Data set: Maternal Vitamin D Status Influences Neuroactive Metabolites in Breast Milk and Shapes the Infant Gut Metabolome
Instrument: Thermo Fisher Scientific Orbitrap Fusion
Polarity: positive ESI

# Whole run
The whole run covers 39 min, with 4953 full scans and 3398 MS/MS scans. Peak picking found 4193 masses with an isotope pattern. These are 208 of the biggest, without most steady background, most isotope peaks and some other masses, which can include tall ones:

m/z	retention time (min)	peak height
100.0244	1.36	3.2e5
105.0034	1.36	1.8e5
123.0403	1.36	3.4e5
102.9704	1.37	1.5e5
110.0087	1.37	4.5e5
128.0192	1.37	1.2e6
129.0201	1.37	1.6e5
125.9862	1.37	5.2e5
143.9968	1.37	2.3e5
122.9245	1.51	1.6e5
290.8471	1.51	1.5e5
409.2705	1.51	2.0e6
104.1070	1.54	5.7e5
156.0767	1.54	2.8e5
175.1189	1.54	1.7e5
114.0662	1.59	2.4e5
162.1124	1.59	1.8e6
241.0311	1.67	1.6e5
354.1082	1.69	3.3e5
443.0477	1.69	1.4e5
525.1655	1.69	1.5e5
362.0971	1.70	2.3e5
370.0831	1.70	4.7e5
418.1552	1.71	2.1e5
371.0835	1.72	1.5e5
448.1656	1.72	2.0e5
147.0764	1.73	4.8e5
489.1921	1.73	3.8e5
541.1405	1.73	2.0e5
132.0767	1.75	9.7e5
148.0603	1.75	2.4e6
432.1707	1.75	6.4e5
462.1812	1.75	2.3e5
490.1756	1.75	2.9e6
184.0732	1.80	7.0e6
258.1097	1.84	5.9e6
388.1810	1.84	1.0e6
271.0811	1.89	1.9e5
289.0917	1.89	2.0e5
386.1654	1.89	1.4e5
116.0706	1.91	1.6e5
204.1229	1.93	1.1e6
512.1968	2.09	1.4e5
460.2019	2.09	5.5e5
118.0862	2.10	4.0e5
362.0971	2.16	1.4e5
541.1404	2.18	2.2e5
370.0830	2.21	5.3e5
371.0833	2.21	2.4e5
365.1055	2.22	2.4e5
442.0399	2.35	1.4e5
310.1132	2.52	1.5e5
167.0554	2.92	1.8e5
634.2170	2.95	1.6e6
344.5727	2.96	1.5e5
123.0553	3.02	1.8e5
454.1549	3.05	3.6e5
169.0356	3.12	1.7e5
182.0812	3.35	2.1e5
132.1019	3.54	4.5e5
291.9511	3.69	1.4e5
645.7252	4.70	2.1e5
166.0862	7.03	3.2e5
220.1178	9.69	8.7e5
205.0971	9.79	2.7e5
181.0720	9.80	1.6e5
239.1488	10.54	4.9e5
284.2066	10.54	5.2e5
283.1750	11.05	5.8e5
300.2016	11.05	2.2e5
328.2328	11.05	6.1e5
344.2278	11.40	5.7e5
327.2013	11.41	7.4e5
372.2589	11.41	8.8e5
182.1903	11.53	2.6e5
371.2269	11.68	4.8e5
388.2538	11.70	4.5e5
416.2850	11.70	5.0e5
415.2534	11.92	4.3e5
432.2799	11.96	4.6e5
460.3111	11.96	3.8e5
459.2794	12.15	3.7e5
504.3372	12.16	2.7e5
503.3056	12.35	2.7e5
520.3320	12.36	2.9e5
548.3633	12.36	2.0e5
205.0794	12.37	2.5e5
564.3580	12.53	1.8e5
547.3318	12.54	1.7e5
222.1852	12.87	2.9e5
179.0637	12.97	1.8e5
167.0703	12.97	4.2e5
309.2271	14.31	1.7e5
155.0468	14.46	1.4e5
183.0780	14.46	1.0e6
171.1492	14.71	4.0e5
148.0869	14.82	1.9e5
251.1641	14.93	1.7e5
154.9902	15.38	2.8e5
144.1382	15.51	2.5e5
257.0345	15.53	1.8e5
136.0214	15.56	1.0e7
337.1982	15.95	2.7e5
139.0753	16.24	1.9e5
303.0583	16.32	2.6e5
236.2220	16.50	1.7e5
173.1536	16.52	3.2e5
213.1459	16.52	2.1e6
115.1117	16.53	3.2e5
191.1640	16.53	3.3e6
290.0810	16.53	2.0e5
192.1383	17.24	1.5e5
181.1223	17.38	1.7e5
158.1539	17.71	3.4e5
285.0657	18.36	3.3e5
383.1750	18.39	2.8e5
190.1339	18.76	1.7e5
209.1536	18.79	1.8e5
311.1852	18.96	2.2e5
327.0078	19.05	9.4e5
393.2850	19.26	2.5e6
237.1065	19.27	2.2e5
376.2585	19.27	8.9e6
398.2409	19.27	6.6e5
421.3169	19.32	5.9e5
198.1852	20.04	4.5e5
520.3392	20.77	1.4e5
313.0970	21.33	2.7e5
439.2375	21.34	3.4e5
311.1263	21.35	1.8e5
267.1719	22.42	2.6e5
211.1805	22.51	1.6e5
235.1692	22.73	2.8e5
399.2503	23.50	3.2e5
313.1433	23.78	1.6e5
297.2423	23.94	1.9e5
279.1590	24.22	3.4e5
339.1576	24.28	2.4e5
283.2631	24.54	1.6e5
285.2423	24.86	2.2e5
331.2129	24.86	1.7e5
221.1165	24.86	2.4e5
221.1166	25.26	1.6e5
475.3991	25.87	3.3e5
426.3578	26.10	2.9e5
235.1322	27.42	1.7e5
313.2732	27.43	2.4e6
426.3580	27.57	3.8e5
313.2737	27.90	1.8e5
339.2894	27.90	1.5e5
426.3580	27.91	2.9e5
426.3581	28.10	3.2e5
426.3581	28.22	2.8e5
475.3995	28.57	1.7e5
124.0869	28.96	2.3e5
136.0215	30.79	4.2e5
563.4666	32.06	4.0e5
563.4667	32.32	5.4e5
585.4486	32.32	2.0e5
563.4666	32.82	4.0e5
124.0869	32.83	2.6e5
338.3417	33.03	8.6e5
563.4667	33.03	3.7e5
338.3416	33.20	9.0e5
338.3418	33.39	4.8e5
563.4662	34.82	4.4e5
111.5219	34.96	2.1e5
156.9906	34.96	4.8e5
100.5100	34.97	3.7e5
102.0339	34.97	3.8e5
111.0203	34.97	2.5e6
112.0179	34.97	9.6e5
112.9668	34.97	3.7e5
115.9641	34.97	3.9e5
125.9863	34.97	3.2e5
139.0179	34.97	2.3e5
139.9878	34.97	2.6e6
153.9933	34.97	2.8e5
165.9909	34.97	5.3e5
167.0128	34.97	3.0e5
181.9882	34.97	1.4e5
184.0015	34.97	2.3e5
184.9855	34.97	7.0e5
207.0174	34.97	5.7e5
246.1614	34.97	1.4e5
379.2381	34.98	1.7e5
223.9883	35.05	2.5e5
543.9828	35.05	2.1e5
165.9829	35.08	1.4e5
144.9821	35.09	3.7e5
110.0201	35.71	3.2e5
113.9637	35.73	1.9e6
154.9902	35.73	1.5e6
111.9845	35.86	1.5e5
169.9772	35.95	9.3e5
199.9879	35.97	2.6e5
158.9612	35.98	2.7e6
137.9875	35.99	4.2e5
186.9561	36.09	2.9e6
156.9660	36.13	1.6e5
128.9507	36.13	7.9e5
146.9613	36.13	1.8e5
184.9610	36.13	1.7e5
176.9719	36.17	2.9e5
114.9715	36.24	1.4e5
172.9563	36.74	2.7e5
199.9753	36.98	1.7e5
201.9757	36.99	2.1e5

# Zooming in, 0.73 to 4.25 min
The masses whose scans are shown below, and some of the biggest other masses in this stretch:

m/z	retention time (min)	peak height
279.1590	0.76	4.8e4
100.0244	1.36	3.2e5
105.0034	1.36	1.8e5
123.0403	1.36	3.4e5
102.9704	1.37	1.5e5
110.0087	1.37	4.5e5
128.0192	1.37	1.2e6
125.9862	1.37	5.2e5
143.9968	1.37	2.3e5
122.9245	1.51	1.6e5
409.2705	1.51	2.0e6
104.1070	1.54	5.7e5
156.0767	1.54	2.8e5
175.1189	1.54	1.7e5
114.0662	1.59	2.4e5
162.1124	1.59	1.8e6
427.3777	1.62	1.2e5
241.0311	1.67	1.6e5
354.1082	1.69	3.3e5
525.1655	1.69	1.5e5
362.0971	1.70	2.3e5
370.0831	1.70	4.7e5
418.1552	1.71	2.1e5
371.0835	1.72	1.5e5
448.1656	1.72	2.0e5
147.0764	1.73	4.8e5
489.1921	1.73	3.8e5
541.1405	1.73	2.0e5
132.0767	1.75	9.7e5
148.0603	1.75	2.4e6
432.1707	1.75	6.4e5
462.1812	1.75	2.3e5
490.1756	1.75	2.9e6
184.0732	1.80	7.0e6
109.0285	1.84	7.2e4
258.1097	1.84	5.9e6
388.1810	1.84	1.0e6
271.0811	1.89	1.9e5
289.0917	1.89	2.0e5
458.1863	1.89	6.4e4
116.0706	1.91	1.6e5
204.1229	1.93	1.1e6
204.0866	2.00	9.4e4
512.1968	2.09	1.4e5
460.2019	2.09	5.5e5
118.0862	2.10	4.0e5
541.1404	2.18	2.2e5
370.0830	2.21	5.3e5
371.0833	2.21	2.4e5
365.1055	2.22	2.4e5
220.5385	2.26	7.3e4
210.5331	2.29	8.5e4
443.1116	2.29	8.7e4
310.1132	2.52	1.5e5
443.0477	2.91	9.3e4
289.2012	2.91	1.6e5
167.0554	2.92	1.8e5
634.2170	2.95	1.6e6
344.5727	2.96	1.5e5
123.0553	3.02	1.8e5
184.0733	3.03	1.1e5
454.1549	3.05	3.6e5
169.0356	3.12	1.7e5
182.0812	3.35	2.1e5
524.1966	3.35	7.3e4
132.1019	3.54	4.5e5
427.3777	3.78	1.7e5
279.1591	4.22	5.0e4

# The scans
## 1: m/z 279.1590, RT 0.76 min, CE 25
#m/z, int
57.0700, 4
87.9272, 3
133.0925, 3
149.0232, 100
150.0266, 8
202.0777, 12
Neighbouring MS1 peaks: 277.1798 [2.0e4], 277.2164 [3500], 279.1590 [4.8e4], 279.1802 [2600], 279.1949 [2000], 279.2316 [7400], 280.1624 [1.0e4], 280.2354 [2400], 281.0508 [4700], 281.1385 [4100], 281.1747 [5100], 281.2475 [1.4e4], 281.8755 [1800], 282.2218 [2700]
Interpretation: Tentative formulas, best first: C16H23O4+ 0.45. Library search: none.

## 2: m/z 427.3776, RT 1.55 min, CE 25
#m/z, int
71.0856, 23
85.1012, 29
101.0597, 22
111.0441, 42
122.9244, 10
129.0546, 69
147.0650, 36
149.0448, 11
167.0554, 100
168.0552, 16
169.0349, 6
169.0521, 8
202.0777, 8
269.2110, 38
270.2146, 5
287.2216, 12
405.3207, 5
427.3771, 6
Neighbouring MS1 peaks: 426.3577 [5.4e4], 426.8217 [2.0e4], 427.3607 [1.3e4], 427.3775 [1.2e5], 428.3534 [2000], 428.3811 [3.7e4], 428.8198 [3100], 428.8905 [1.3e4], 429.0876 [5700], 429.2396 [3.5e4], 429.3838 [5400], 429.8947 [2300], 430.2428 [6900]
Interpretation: C26H51O4+; most likely C26H50O4 as [M+H]+. No structure assigned. (p = 0.98). Likely class: Fatty Acyls.
Chance of each structure for C26H50O4 [M+H]+:
- bis(8-methylnonyl) hexanedioate, CC(C)CCCCCCCOC(=O)CCCCC(=O)OCCCCCCCC(C)C 21%
- didecyl hexanedioate, CCCCCCCCCCOC(=O)CCCCC(=O)OCCCCCCCCCC 5%
- CC(C)CCCC(C)CCOC(=O)CCCCC(=O)OCCC(C)CCCC(C)C (in silico) 4%
- bis(5-methyl-2-propan-2-ylhexyl) hexanedioate, CC(C)CCC(COC(=O)CCCCC(=O)OCC(CCC(C)C)C(C)C)C(C)C 4%
- bis(2-ethyloctyl) hexanedioate, CCCCCCC(CC)COC(=O)CCCCC(=O)OCC(CC)CCCCCC 4%
- not listed 62%
Fragment ions:
- 71.0856 C5H11+
- 85.1012 C6H13+
- 101.0597 C5H9O2+
- 111.0441 C6H7O2+
- 129.0546 C6H9O3+
- 147.0650 C6H11O4+
- 269.2110 C16H29O3+
- 287.2216 C16H31O4+
- 427.3771 C26H51O4+ (precursor)

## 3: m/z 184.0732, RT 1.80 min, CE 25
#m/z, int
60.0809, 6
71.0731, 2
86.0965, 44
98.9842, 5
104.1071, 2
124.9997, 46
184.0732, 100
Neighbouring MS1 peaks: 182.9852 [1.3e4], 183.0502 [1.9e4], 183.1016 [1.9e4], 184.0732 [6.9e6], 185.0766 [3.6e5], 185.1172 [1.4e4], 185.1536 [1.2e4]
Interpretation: Phosphocholine, C5H15NO4P, [M]+, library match (level 2). SMILES C[N+](C)(C)CCOP(=O)(O)O.
Fragment ions:
- 60.0809 C3H10N+ protonated trimethylamine
- 86.0965 C5H12N+ (H3PO4 lost)
- 98.9842 H4O4P+ (C5H11N lost)
- 104.1071 C5H14NO+ choline
- 124.9997 C2H6O4P+ (C3H9N lost)
- 184.0732 C5H15NO4P+ (precursor)

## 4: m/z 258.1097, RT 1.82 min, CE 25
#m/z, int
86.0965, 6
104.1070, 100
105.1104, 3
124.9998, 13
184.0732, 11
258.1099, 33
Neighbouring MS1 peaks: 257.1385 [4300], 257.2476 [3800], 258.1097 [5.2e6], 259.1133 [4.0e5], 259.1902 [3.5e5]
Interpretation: Neutral formula C8H20NO6P ([M+H]+); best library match Glycero-3-phosphocholine, SMILES C[N+](C)(C)CCOP(=O)([O-])OCC(O)CO.
Fragment ions:
- 86.0965 C5H12N+
- 104.1070 C5H14NO+
- 124.9998 C2H6O4P+
- 184.0732 C5H15NO4P+ (C3H6O2 lost)
- 258.1099 C8H21NO6P+ (precursor)

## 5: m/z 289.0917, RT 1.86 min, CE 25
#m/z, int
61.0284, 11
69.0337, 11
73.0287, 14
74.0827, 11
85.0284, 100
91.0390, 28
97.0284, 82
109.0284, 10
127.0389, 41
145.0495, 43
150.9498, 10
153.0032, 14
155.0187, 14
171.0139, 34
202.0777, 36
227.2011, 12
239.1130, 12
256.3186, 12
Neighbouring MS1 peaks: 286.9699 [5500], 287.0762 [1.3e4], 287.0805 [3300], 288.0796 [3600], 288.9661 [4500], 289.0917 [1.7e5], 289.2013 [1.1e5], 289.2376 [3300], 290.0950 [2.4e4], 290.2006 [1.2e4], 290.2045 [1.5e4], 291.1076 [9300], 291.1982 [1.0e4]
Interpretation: Composition C12H17O8+; not identified further. (p = 1.00).
Fragment ions:
- 61.0284 C2H5O2+
- 69.0337 C4H5O+
- 73.0287 C3H5O2+
- 85.0284 C4H5O2+
- 91.0390 C3H7O3+
- 97.0284 C5H5O2+
- 109.0284 C6H5O2+
- 127.0389 C6H7O3+
- 145.0495 C6H9O4+

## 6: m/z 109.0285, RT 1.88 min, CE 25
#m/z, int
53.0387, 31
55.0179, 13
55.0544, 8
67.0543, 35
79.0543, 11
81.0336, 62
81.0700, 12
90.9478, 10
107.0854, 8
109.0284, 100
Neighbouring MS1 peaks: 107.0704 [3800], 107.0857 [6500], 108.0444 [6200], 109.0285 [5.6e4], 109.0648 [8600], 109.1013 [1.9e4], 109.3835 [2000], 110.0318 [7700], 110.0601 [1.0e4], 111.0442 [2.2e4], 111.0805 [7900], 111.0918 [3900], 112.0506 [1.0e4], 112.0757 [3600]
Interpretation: Composition C6H5O2+; not identified further. (p = 1.00).
Chance of each structure:
- 5-Hydroxymethyl-2-furancarboxaldehyde, O=Cc1ccc(CO)o1 as [M+H-H2O]+ 42%
- 1,4-benzoquinone, O=C1C=CC(=O)C=C1 as [M+H]+ 4%
- not listed 54%
Fragment ions:
- 53.0387 C4H5+ (C2O2 lost)
- 55.0179 C3H3O+ (C3H2O lost)
- 81.0336 C5H5O+ (CO lost)
- 109.0284 C6H5O2+ (precursor)

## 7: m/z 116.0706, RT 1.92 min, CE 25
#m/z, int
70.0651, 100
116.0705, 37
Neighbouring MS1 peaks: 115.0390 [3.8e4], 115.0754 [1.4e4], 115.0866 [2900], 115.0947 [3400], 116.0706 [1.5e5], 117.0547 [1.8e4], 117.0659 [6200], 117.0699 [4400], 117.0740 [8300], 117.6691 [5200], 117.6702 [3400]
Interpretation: Composition C5H10NO2+; not identified further. (p = 1.00).
Chance of each structure for C5H9NO2 [M+H]+:
- Proline, O=C(O)C1CCCN1 34%
- not listed 66%
Fragment ions:
- 70.0651 C4H8N+ (CH2O2 lost)
- 116.0705 C5H10NO2+ (precursor)

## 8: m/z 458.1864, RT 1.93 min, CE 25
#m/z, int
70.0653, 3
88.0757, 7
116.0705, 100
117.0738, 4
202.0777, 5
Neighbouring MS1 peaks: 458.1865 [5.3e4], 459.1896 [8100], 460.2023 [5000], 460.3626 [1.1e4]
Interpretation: Composition C17H32NO13+; not identified further. (p = 0.97).
Fragment ions:
- 88.0757 C4H10NO+
- 116.0705 C5H10NO2+

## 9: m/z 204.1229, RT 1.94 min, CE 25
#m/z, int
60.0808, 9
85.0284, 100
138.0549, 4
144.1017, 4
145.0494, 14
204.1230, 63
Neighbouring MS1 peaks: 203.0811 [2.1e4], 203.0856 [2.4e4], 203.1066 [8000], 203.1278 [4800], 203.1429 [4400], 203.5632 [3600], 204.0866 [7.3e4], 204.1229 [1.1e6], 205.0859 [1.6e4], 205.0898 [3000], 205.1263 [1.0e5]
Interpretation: C9H18NO4, seen as [M]+. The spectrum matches Acetylcarnitine, CC(=O)OC(CC(=O)O)C[N+](C)(C)C (MSI level 2). Lipid shorthand: CAR 2:0.
Fragment ions:
- 60.0808 C3H10N+ protonated trimethylamine
- 85.0284 C4H5O2+ acylcarnitine marker
- 144.1017 C7H14NO2+ (C2H4O2 lost)
- 145.0494 C6H9O4+ (piece *CC(CC(=O)O)OC(C)=O)
- 204.1230 C9H18NO4+ (precursor)

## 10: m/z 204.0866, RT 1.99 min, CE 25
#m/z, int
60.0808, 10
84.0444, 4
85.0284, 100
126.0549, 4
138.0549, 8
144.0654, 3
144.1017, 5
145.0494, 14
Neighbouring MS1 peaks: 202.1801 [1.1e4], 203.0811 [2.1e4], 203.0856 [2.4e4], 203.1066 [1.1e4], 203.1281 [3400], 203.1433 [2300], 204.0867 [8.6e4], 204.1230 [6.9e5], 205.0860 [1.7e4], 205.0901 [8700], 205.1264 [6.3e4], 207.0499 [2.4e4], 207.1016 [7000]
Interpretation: Composition C8H14NO5+; not identified further. (p = 0.92).
Fragment ions:
- 60.0808 C3H10N+
- 85.0284 C4H5O2+
- 138.0549 C7H8NO2+
- 145.0494 C6H9O4+ (C2H5NO lost)

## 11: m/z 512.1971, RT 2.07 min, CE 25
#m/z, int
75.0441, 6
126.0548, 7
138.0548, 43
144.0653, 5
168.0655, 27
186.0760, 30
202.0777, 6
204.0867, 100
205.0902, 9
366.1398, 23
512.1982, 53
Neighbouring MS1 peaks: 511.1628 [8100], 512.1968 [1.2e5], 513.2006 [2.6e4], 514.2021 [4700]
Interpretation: Tentatively globo-H, CC(=O)NC1C(O)OC(CO)C(O)C1OC1OC(CO)C(O)C(O)C1OC1OC(C)C(O)C(O)C1O or a related isomer (C20H35NO15, [M+H-H2O]+). (p = 0.52). Likely class: Organooxygen compounds.
Chance of each structure for C20H35NO15 [M+H-H2O]+:
- globo-H, CC(=O)NC1C(O)OC(CO)C(O)C1OC1OC(CO)C(O)C(O)C1OC1OC(C)C(O)C(O)C1O 16%
- Glycan Le-X Trisaccharide, CC(=O)NC1C(O)OC(CO)C(OC2OC(CO)C(O)C(O)C2O)C1OC1OC(C)C(O)C(O)C1O 8%
- Glycan Le-A Trisaccharide, CC(=O)NC1C(O)OC(CO)C(OC2OC(C)C(O)C(O)C2O)C1OC1OC(CO)C(O)C(O)C1O 6%
- not listed 70%
Fragment ions:
- 75.0441 C3H7O2+
- 126.0548 C6H8NO2+
- 138.0548 C7H8NO2+
- 144.0653 C6H10NO3+
- 168.0655 C8H10NO3+
- 186.0760 C8H12NO4+
- 204.0867 C8H14NO5+
- 366.1398 C14H24NO10+
- 512.1982 C20H34NO14+ (precursor)

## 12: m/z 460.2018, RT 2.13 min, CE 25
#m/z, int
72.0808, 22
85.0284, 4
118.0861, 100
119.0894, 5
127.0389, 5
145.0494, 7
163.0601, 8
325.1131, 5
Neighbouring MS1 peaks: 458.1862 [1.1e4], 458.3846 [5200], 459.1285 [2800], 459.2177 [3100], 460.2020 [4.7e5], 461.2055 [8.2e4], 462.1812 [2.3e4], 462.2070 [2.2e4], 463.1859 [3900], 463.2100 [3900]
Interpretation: The ion is best explained as C17H34NO13+.
Fragment ions:
- 127.0389 C6H7O3+
- 145.0494 C6H9O4+
- 163.0601 C6H11O5+
- 325.1131 C12H21O10+

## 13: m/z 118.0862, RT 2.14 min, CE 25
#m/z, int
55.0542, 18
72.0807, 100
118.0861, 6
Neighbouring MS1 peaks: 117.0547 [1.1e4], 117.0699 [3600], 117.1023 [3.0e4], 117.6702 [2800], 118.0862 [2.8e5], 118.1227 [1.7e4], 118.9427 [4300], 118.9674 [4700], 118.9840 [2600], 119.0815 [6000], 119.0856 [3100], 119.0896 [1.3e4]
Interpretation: Comes out with scan 12, which has this ion among its fragments, so it may be a piece broken off in the ion source. Without that clue: Composition C5H12NO2+; not identified further. (p = 1.00).
Fragment ions:
- 55.0542 C4H7+ (CH5NO2 lost)
- 72.0807 C4H10N+ (CH2O2 lost)
- 118.0861 C5H12NO2+ (precursor)

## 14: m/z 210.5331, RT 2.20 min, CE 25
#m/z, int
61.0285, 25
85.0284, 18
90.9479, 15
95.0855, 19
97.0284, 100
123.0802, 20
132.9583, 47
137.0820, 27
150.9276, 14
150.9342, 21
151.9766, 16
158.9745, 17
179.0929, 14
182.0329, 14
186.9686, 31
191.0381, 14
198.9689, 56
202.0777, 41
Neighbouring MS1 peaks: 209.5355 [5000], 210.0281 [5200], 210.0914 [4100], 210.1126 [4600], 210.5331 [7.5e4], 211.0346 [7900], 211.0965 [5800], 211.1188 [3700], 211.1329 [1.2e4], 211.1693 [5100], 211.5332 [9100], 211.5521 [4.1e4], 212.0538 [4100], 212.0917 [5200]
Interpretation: No confident formula. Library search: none.

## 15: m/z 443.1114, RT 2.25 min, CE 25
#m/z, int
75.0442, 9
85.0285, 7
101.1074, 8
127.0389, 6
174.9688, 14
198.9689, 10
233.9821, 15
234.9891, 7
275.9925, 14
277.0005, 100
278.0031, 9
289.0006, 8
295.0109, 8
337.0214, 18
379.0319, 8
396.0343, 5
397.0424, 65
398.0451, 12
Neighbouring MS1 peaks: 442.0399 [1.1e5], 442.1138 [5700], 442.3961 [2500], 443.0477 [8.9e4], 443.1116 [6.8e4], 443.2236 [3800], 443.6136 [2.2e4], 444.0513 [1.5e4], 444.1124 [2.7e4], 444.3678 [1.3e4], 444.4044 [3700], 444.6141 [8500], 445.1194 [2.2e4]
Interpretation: Small ions: 127.0389 C6H7O3+, 101.1074 C5H13N2+, 85.0285 C4H5O2+, 75.0442 C3H7O2+. No confident formula. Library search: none. The spectrum may be mixed.

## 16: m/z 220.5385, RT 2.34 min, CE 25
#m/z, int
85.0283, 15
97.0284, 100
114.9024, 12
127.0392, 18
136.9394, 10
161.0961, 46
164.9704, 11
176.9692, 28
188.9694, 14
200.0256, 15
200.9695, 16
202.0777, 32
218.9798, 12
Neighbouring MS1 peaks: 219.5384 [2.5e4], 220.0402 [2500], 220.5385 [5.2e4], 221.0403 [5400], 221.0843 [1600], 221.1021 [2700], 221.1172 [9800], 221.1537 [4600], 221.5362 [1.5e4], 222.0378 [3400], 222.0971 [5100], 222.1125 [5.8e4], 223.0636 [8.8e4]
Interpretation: No confident formula. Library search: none.

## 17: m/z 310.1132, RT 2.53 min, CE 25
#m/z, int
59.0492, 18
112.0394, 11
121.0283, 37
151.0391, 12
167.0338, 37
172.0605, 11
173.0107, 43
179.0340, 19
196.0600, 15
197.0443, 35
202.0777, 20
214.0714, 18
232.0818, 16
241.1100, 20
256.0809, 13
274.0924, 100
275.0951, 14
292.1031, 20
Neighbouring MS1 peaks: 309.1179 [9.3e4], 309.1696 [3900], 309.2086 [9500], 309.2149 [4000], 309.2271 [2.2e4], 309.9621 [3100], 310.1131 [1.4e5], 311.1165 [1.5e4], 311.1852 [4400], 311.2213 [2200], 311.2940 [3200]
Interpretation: C11H20NO9+; most likely C11H19NO9 as [M+H]+. No structure assigned. (p = 1.00).
Chance of each structure for C11H19NO9 [M+H]+:
- N-acetylneuraminate, CC(=O)NC1C(O)CC(O)(C(=O)O)OC1C(O)C(O)CO 7%
- Aceneuramic acid, CC(=O)NC(C(O)CC(=O)C(=O)O)C(O)C(O)C(O)CO 5%
- not listed 88%
Fragment ions:
- 59.0492 C3H7O+
- 112.0394 C5H6NO2+
- 121.0283 C7H5O2+
- 151.0391 C8H7O3+
- 167.0338 C8H7O4+
- 172.0605 C7H10NO4+
- 179.0340 C9H7O4+
- 196.0600 C9H10NO4+
- 197.0443 C9H9O5+
- 214.0714 C9H12NO5+
- 232.0818 C9H14NO6+ (C2H6O3 lost)
- 256.0809 C11H14NO6+ (3 H2O lost)
- 274.0924 C11H16NO7+ (2 H2O lost)
- 292.1031 C11H18NO8+ (H2O lost)

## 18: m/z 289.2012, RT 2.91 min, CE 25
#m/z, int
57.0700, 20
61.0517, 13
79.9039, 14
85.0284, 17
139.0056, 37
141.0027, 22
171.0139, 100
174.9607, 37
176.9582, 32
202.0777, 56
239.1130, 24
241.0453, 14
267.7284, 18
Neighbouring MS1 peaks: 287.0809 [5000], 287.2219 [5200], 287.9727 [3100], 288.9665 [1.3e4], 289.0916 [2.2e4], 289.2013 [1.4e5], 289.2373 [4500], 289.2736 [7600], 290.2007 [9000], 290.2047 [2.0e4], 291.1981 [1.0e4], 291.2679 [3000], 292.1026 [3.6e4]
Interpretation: Small ions: 85.0284 C4H5O2+, 57.0700 C4H9+. No confident formula. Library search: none.

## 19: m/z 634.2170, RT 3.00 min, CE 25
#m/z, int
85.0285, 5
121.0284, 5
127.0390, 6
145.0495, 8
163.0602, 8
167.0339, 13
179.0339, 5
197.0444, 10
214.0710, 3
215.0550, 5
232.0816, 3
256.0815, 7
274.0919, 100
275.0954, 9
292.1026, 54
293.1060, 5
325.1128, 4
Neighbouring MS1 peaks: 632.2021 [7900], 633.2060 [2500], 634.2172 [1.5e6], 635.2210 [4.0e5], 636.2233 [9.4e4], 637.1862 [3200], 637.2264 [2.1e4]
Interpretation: [M+H]+ of C23H39NO19: Glycan 3'-Sialyllactose, CC(=O)NC1C(O)CC(OC2C(O)C(CO)OC(OC3C(CO)OC(O)C(O)C3O)C2O)(C(=O)O)OC1C(O)C(O)CO, or an isomer much like it. (p = 1.00).
Chance of each structure for C23H39NO19 [M+H]+:
- Glycan 3'-Sialyllactose, CC(=O)NC1C(O)CC(OC2C(O)C(CO)OC(OC3C(CO)OC(O)C(O)C3O)C2O)(C(=O)O)OC1C(O)C(O)CO 15%
- 3'-Sialyllactose, CC(=O)NC1C(O)CC(OC2C(O)C(CO)OC(OC(C(O)CO)C(O)C(O)C=O)C2O)(C(=O)O)OC1C(O)C(O)CO 7%
- Glycan 6'-Sialyllactose, CC(=O)NC1C(O)CC(OCC2OC(OC3C(CO)OC(O)C(O)C3O)C(O)C(O)C2O)(C(=O)O)OC1C(O)C(O)CO 6%
- CC(=O)NC1C(O)CC(OC2C(O)C(CO)OC(OC3C(O)C(O)OC(CO)C3O)C2O)(C(=O)O)OC1C(O)C(O)CO 3%
- CC(=O)NC1C(O)CC(OCC2OC(OC(C(O)CO)C(O)C(O)C=O)C(O)C(O)C2O)(C(=O)O)OC1C(O)C(O)CO 3%
- not listed 66%
Fragment ions:
- 85.0285 C4H5O2+
- 121.0284 C7H5O2+
- 127.0390 C6H7O3+
- 145.0495 C6H9O4+
- 163.0602 C6H11O5+
- 167.0339 C8H7O4+
- 179.0339 C9H7O4+
- 197.0444 C9H9O5+
- 215.0550 C9H11O6+
- 256.0815 C11H14NO6+
- 274.0919 C11H16NO7+
- 292.1026 C11H18NO8+
- 325.1128 C12H21O10+

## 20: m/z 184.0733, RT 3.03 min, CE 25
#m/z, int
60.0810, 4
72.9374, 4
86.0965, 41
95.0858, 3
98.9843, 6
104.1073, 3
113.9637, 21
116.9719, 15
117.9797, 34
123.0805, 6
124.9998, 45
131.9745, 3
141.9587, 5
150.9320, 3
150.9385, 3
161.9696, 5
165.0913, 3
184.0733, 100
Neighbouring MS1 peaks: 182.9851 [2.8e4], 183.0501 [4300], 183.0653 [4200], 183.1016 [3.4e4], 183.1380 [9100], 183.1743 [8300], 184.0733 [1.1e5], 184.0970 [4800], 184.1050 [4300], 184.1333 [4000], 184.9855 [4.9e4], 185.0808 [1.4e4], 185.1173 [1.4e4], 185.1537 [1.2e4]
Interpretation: Composition C5H15NO4P+; not identified further. (p = 0.99).
Fragment ions:
- 60.0810 C3H10N+
- 86.0965 C5H12N+ (H3PO4 lost)
- 98.9843 H4O4P+ (C5H11N lost)
- 104.1073 C5H14NO+ (HPO3 lost)
- 124.9998 C2H6O4P+ (C3H9N lost)
- 184.0733 C5H15NO4P+ (precursor)

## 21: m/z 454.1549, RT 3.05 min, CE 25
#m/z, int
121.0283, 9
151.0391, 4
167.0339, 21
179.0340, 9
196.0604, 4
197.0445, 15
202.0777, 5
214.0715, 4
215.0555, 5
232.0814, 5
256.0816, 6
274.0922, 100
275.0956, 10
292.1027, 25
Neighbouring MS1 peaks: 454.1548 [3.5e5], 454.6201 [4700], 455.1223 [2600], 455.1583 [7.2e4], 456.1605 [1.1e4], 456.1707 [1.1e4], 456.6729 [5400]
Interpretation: Composition C17H28NO13+; not identified further. (p = 1.00).
Fragment ions:
- 121.0283 C7H5O2+
- 151.0391 C8H7O3+
- 167.0339 C8H7O4+
- 179.0340 C9H7O4+
- 197.0445 C9H9O5+
- 215.0555 C9H11O6+
- 232.0814 C9H14NO6+
- 256.0816 C11H14NO6+
- 274.0922 C11H16NO7+
- 292.1027 C11H18NO8+

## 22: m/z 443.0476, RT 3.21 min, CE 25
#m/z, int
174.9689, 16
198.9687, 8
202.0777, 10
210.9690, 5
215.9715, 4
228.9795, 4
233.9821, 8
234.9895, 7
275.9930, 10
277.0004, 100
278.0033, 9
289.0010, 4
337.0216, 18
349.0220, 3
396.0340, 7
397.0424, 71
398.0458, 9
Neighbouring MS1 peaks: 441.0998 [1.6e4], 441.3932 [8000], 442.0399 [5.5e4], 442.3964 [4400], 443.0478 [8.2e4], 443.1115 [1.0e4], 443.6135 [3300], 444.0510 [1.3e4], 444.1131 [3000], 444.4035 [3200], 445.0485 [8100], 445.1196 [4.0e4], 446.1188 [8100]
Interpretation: Neutral losses: CH2O2 to 397.0424. No confident formula. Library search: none.

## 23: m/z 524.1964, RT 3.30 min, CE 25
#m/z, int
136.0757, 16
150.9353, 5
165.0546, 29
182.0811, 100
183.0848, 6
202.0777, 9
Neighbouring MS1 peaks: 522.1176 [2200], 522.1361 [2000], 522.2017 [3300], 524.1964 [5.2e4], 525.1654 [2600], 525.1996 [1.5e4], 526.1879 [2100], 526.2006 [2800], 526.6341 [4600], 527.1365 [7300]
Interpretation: Small ions: 136.0757 C8H10NO+. Commonly read as 136.0757 (tyrosine immonium), though other structures fit. No confident formula. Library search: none.

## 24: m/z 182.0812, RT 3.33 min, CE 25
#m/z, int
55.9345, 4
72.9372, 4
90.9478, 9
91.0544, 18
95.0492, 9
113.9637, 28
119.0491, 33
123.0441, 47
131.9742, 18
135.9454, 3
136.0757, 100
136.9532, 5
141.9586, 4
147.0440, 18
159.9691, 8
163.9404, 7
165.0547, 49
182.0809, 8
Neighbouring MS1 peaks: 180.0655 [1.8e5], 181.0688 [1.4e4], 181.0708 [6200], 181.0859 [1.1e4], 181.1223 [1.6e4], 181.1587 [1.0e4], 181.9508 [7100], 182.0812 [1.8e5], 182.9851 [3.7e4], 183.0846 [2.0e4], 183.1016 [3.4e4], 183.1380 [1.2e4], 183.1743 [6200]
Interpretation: Composition C9H12NO3+; not identified further. (p = 1.00).
Fragment ions:
- 91.0544 C7H7+ (C2H5NO3 lost)
- 95.0492 C6H7O+ (C3H5NO2 lost)
- 119.0491 C8H7O+ (CH5NO2 lost)
- 123.0441 C7H7O2+ (C2H5NO lost)
- 136.0757 C8H10NO+ (CH2O2 lost)
- 147.0440 C9H7O2+ (H2O + NH3 lost)
- 165.0547 C9H9O3+ (NH3 lost)
- 182.0809 C9H12NO3+ (precursor)

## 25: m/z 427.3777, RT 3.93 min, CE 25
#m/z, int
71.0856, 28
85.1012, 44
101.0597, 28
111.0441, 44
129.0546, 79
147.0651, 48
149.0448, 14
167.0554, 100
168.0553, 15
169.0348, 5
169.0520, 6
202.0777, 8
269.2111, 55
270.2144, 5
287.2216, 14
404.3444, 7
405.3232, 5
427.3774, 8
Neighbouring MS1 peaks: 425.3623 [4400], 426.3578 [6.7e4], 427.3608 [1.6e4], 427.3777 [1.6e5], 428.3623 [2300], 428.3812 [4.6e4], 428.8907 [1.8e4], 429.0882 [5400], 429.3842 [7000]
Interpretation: C26H51O4+; most likely C26H50O4 as [M+H]+. No structure assigned. (p = 0.99).
Chance of each structure for C26H50O4 [M+H]+:
- bis(8-methylnonyl) hexanedioate, CC(C)CCCCCCCOC(=O)CCCCC(=O)OCCCCCCCC(C)C 21%
- didecyl hexanedioate, CCCCCCCCCCOC(=O)CCCCC(=O)OCCCCCCCCCC 5%
- CC(C)CCCC(C)CCOC(=O)CCCCC(=O)OCCC(C)CCCC(C)C (in silico) 4%
- bis(5-methyl-2-propan-2-ylhexyl) hexanedioate, CC(C)CCC(COC(=O)CCCCC(=O)OCC(CCC(C)C)C(C)C)C(C)C 4%
- bis(2-ethyloctyl) hexanedioate, CCCCCCC(CC)COC(=O)CCCCC(=O)OCC(CC)CCCCCC 4%
- not listed 62%
Fragment ions:
- 71.0856 C5H11+
- 85.1012 C6H13+
- 101.0597 C5H9O2+
- 111.0441 C6H7O2+
- 129.0546 C6H9O3+
- 147.0651 C6H11O4+
- 269.2111 C16H29O3+
- 287.2216 C16H31O4+
- 427.3774 C26H51O4+ (precursor)

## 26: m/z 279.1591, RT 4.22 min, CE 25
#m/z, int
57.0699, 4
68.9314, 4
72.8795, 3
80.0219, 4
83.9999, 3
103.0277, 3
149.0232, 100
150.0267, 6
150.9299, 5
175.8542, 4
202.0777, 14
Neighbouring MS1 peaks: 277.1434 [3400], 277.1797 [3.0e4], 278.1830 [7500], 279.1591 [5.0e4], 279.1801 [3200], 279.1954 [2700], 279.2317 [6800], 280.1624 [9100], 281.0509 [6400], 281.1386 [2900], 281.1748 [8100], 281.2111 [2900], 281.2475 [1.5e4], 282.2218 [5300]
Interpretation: Tentatively Dibutyl phthalate, CCCCOC(=O)c1ccccc1C(=O)OCCCC or a related isomer (C16H22O4, [M+H]+). (p = 0.56).
Fragment ions:
- 57.0699 C4H9+
- 149.0232 C8H5O3+

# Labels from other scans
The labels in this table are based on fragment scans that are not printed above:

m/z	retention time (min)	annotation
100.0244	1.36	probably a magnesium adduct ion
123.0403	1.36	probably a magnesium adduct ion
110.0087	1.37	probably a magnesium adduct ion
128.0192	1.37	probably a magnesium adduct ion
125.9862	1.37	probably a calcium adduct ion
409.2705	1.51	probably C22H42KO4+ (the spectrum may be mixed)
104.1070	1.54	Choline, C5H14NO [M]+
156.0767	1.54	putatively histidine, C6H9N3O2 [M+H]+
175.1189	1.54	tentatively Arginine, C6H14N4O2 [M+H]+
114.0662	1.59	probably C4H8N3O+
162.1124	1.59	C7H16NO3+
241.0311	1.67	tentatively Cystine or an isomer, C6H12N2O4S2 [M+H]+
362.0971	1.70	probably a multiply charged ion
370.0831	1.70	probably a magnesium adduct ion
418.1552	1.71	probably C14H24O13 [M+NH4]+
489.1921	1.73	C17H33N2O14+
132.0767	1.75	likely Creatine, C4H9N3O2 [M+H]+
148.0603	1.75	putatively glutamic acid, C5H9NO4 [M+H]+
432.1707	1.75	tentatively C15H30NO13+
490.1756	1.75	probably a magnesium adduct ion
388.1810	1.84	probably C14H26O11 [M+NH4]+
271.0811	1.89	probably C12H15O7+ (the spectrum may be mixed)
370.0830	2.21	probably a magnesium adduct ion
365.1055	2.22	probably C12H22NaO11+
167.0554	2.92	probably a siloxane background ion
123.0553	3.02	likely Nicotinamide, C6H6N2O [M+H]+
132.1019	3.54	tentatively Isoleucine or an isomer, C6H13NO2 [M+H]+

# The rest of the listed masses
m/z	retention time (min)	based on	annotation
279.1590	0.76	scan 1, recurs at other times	unknown (perhaps background, or a peak's tail)
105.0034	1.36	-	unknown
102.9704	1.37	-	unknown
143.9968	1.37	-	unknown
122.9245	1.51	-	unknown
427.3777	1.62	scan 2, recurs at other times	probably C26H50O4 [M+H]+ (perhaps background, or a peak's tail)
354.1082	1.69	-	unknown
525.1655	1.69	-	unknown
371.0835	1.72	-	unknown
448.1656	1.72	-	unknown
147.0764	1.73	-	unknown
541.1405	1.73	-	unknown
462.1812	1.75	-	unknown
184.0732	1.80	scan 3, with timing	putatively Phosphocholine, C5H15NO4P [M]+, though it may just be an in-source fragment of the molecule that gives 258.1097 (putatively Glycero-3-phosphocholine)
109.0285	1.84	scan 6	C6H5O2+
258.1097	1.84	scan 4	putatively Glycero-3-phosphocholine, C8H20NO6P [M+H]+
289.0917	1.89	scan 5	C12H17O8+
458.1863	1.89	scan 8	C17H32NO13+
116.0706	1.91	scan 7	C5H10NO2+
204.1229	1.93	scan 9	putatively Acetylcarnitine, C9H18NO4 [M]+
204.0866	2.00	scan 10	C8H14NO5+
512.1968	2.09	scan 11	tentatively globo-H or an isomer, C20H35NO15 [M+H-H2O]+
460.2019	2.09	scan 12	C17H34NO13+
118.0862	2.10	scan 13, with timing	C5H12NO2+, probably an in-source fragment of the molecule that gives 460.2019 (C17H34NO13+)
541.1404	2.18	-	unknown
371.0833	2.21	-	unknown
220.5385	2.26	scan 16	unknown
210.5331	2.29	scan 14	unknown
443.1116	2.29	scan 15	unknown
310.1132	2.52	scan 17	probably C11H19NO9 [M+H]+
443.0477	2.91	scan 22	unknown
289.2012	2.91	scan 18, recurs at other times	unknown (perhaps background, or a peak's tail)
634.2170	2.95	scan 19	Glycan 3'-Sialyllactose or an isomer, C23H39NO19 [M+H]+
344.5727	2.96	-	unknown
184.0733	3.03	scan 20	C5H15NO4P+
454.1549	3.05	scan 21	C17H28NO13+
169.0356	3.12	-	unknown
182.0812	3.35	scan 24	C9H12NO3+
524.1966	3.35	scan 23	unknown
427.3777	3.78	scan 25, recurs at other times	probably C26H50O4 [M+H]+ (perhaps background, or a peak's tail)
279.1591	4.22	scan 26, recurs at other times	tentatively Dibutyl phthalate or an isomer, C16H22O4 [M+H]+, usually a lab contaminant (perhaps background, or a peak's tail)